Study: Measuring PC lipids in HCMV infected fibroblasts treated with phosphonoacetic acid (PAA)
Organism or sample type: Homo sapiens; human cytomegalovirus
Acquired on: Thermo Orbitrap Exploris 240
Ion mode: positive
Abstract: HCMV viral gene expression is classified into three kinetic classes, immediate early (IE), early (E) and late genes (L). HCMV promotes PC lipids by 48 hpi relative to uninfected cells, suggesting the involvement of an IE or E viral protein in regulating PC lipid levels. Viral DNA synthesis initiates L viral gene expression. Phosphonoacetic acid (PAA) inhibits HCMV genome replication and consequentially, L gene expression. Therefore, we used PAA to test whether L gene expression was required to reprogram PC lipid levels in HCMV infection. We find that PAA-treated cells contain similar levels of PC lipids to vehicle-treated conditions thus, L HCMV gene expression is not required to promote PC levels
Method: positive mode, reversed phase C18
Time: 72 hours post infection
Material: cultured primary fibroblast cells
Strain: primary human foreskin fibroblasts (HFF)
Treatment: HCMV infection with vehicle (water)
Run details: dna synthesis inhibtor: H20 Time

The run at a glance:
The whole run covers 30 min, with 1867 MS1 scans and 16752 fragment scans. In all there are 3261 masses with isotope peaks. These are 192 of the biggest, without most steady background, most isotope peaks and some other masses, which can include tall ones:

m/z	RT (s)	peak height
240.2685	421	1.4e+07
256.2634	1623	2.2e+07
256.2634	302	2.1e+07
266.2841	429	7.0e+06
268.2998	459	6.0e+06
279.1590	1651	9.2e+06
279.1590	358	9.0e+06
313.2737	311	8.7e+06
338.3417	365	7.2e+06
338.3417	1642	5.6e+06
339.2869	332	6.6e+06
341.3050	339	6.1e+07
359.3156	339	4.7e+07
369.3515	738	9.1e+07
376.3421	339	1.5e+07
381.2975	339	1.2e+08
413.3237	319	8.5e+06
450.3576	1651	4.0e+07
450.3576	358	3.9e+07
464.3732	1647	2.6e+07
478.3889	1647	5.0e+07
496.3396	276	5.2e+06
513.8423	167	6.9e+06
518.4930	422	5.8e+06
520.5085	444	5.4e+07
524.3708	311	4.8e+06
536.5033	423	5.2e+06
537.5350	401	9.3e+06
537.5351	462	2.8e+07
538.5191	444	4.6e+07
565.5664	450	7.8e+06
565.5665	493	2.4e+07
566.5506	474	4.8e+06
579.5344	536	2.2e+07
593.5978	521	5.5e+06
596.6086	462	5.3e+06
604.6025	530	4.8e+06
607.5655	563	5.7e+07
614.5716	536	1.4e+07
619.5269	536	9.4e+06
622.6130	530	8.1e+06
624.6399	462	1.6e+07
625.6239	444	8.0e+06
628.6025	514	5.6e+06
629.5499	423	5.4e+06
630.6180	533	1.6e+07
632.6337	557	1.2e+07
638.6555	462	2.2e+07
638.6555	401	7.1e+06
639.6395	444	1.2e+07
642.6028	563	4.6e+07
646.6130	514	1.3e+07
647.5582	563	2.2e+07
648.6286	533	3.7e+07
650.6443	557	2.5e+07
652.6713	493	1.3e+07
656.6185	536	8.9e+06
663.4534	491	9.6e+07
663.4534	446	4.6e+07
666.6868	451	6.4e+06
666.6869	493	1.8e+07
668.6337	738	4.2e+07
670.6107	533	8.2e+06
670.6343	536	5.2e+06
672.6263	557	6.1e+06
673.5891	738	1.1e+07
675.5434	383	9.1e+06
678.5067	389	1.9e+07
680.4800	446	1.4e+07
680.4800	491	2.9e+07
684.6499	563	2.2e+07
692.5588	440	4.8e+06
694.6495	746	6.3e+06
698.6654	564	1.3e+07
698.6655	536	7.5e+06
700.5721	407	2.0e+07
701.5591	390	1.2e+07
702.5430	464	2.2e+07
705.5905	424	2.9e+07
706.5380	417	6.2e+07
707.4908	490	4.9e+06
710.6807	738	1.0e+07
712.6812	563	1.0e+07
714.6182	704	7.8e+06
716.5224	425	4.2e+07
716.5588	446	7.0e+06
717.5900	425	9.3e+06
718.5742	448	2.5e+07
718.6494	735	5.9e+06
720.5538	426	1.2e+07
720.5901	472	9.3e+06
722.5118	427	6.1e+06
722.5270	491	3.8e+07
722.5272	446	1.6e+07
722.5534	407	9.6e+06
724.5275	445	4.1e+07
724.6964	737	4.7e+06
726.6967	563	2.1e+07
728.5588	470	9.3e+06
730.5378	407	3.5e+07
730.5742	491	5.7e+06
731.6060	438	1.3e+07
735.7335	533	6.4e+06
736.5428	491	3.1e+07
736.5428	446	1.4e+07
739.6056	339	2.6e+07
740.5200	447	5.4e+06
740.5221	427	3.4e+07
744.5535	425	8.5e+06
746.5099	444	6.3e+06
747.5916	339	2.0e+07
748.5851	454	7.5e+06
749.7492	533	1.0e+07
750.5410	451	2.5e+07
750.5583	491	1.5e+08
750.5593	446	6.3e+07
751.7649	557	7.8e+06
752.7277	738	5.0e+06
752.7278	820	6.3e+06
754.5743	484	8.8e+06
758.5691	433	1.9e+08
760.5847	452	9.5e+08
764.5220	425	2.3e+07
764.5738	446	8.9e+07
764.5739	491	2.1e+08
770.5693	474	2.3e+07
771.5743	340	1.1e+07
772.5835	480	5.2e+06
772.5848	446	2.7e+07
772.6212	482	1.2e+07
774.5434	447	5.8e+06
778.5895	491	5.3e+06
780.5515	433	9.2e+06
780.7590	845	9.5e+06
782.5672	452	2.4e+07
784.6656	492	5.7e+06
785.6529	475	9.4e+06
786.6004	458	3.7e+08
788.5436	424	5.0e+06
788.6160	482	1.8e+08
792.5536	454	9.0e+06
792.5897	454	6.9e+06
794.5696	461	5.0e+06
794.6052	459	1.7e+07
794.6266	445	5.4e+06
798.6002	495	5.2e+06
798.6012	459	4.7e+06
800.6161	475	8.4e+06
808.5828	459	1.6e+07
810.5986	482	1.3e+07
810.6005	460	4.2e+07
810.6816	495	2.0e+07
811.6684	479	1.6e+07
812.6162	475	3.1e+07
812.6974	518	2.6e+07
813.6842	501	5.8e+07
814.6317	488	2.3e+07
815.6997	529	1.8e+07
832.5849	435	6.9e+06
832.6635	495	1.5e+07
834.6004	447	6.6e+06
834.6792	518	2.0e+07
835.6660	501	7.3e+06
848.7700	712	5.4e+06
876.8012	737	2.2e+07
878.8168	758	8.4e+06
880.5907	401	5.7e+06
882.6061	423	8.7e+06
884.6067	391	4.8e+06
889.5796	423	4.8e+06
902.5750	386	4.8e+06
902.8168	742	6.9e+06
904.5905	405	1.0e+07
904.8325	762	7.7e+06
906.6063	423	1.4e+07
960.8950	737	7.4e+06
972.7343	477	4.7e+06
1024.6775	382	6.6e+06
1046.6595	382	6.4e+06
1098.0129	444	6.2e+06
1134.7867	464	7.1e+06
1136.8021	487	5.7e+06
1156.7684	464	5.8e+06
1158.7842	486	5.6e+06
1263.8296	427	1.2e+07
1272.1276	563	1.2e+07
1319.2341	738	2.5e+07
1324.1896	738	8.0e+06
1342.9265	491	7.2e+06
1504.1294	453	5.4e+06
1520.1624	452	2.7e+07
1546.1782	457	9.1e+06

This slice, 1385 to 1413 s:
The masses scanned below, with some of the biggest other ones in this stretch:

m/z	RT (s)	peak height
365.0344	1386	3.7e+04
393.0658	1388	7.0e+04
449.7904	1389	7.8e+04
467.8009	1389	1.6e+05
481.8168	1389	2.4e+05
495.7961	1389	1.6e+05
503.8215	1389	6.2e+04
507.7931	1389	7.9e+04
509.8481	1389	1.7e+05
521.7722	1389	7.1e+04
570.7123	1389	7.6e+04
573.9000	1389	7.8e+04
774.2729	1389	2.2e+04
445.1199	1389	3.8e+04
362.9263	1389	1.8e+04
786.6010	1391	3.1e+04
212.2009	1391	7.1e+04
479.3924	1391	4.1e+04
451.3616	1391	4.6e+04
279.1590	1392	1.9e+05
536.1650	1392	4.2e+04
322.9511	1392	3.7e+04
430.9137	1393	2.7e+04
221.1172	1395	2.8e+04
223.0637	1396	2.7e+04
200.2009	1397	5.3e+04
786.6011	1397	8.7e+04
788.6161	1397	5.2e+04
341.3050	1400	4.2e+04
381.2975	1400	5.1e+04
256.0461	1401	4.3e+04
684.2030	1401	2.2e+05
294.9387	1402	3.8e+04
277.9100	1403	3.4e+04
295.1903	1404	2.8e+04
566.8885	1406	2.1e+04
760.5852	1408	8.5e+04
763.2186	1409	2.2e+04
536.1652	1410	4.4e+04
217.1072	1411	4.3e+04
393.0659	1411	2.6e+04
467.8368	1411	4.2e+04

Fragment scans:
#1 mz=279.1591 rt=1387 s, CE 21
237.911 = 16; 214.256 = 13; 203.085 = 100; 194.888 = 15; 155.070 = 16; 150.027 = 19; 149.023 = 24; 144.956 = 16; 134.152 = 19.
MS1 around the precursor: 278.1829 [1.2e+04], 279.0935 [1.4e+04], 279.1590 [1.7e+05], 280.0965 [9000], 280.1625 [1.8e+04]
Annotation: Ion formula C16H23O4+; adduct and structure open. This scan alone may not settle the call. Some main peaks are unassigned, so the spectrum may be mixed.

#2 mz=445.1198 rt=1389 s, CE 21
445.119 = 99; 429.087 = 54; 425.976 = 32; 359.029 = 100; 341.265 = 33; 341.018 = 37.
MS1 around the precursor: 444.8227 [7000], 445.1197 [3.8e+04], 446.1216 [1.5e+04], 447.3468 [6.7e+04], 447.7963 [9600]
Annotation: Reads as siloxane background ion. This scan alone may not settle the call.

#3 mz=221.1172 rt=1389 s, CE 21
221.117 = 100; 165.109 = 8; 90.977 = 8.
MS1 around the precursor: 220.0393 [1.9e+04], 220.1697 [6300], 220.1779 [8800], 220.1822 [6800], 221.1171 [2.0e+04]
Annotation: Best ion formula, uncertain: C13H17O3+. This scan alone may not settle the call.

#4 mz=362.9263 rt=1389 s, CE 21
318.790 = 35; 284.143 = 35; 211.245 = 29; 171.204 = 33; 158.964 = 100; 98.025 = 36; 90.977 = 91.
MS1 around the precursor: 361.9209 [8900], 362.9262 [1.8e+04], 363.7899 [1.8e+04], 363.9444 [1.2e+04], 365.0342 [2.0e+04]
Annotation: Reads as salt cluster ion. This scan alone may not settle the call.

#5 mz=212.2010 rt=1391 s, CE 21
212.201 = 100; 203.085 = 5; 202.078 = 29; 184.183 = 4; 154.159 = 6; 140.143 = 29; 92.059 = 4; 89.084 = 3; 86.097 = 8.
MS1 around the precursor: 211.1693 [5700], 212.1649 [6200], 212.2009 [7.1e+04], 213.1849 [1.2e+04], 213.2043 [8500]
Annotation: Best ion formula, uncertain: C13H26NO+.
Assigned peaks: 212.201 = C13H26NO+ precursor; 154.159 = C10H20N+; 140.143 = C9H18N+; 86.097 = C5H12N+

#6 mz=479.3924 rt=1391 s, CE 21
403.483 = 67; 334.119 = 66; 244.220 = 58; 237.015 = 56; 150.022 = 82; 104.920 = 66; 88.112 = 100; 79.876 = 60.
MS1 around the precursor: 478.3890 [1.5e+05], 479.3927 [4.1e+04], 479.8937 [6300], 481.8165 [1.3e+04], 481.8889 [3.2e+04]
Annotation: Best ion formula, uncertain: C29H52NO4+. The selected precursor is its M+1 isotope peak.

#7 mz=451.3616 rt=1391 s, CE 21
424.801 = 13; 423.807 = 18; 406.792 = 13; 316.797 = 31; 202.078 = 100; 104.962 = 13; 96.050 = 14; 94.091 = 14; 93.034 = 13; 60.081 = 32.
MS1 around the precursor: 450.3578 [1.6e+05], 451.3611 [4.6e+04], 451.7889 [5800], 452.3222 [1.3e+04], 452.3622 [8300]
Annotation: Best ion formula, uncertain: C27H48NO4+. The selected precursor is its M+1 isotope peak.

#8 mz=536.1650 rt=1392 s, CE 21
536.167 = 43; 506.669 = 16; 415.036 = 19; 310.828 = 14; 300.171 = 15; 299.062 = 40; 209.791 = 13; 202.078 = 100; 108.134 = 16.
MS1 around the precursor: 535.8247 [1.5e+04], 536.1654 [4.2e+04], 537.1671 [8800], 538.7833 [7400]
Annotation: Reads as siloxane background ion. This scan alone may not settle the call.

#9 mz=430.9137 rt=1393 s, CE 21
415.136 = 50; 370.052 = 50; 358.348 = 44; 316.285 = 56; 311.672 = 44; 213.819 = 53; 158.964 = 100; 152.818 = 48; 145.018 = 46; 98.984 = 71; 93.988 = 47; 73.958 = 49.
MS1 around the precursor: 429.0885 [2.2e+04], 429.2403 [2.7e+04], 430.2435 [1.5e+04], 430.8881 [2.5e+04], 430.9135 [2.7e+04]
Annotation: Reads as salt cluster ion. The spectrum may be mixed.

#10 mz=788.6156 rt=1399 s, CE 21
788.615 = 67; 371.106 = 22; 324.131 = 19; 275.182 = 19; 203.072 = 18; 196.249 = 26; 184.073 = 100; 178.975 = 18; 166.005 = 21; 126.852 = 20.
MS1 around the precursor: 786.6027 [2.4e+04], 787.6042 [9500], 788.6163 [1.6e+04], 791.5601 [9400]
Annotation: PC 36:1, C44H86NO8P, [M+H]+; phosphatidylcholine by its class-specific fragments. Sum composition; the individual chains are not resolved.
Assigned peaks: 788.615 = C44H87NO8P+ precursor; 184.073 = C5H15NO4P+; 178.975 = C4H4O6P+

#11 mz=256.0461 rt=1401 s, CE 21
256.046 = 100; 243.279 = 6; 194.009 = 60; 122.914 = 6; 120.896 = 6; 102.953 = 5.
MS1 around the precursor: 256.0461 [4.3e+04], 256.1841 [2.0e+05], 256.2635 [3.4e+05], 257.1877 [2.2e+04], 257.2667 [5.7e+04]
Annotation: Candidate ion formulas, none certain: C11H14NO2S2+, score 0.15. The spectrum may be mixed.

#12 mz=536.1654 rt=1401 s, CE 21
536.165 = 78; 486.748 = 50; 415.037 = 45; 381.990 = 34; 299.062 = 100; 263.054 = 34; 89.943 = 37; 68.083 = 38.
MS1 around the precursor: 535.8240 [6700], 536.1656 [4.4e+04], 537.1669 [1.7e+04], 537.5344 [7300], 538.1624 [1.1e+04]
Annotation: Reads as siloxane background ion. This scan alone may not settle the call.

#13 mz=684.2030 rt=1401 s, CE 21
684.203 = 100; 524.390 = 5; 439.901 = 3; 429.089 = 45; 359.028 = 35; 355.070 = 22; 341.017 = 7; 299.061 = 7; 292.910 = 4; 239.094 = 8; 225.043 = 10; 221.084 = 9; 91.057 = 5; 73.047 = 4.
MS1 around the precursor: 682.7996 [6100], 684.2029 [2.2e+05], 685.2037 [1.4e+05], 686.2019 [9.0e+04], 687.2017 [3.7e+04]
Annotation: Reads as siloxane background ion.

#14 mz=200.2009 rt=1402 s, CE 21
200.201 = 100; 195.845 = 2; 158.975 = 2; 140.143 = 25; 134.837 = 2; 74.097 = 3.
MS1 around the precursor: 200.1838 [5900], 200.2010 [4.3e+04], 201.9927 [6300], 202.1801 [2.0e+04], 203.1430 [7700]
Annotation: C12H26NO+; most likely C12H25NO as [M+H]+. No structure assigned.
Assigned peaks: 200.201 = C12H26NO+ precursor; 140.143 = C9H18N+; 74.097 = C4H12N+

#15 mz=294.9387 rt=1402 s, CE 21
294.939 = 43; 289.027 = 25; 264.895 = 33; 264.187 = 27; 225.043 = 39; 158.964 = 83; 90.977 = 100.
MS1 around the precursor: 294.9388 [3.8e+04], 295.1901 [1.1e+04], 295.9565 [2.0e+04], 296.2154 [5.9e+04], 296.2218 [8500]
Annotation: Reads as salt cluster ion.

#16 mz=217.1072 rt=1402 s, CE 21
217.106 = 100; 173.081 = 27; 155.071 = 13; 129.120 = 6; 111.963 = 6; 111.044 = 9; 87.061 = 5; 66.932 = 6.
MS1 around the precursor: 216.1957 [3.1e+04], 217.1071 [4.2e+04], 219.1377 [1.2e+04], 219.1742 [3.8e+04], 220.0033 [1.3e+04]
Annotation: Best ion formula, uncertain: C10H17O5+. This spectrum alone may not be enough to confirm it.
Assigned peaks: 217.106 = C10H17O5+ precursor; 173.081 = C8H13O4+; 155.071 = C8H11O3+; 111.044 = C6H7O2+
Structure candidates, most likely first: bis(2-hydroxyethyl) hexanedioate, O=C(CCCCC(=O)OCCO)OCCO as [M+H-H2O]+ (0.10); Lactone G (AA-DEG), O=C1CCCCC(=O)OCCOCCO1 as [M+H]+ (0.10); 6-[2-(2-hydroxyethoxy)ethoxy]-6-oxohexanoic acid, O=C(O)CCCCC(=O)OCCOCCO as [M+H-H2O]+ (0.07); none of these (0.73)

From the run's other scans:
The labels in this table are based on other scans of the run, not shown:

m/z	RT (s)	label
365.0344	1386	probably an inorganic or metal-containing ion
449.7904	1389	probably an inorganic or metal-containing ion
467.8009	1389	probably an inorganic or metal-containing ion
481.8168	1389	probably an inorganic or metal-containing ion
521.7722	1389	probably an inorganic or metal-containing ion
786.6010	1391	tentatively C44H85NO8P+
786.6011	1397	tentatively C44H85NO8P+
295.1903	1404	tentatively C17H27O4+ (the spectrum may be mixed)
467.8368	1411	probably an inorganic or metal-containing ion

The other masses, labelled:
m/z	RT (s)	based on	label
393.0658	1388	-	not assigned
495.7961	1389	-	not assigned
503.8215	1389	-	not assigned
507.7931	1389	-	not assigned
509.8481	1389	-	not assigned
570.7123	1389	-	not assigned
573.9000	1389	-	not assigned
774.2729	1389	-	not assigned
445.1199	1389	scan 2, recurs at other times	probably a siloxane background ion (perhaps background, or a peak's tail)
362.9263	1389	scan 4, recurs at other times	probably a salt cluster ion (perhaps background, or a peak's tail)
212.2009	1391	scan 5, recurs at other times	tentatively C13H26NO+ (perhaps background, or a peak's tail)
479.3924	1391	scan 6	perhaps an isotope peak of C29H52NO4+
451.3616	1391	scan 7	perhaps an isotope peak of C27H48NO4+
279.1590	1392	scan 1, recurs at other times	probably C16H23O4+ (the spectrum may be mixed) (perhaps background, or a peak's tail)
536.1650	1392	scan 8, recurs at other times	probably a siloxane background ion (perhaps background, or a peak's tail)
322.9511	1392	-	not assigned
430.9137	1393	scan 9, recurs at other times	probably a salt cluster ion (perhaps background, or a peak's tail)
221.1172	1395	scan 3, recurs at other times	tentatively C13H17O3+ (perhaps background, or a peak's tail)
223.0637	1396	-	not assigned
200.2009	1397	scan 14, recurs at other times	probably C12H25NO [M+H]+ (perhaps background, or a peak's tail)
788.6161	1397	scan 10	PC 36:1, C44H86NO8P [M+H]+
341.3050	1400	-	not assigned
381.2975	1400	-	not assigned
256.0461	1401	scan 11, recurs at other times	not assigned (perhaps background, or a peak's tail)
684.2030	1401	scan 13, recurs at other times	probably a siloxane background ion (perhaps background, or a peak's tail)
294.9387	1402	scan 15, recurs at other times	probably a salt cluster ion (perhaps background, or a peak's tail)
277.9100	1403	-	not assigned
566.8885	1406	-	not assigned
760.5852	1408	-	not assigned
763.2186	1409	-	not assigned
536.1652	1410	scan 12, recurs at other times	probably a siloxane background ion (perhaps background, or a peak's tail)
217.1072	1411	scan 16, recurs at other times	tentatively C10H17O5+ (perhaps background, or a peak's tail)
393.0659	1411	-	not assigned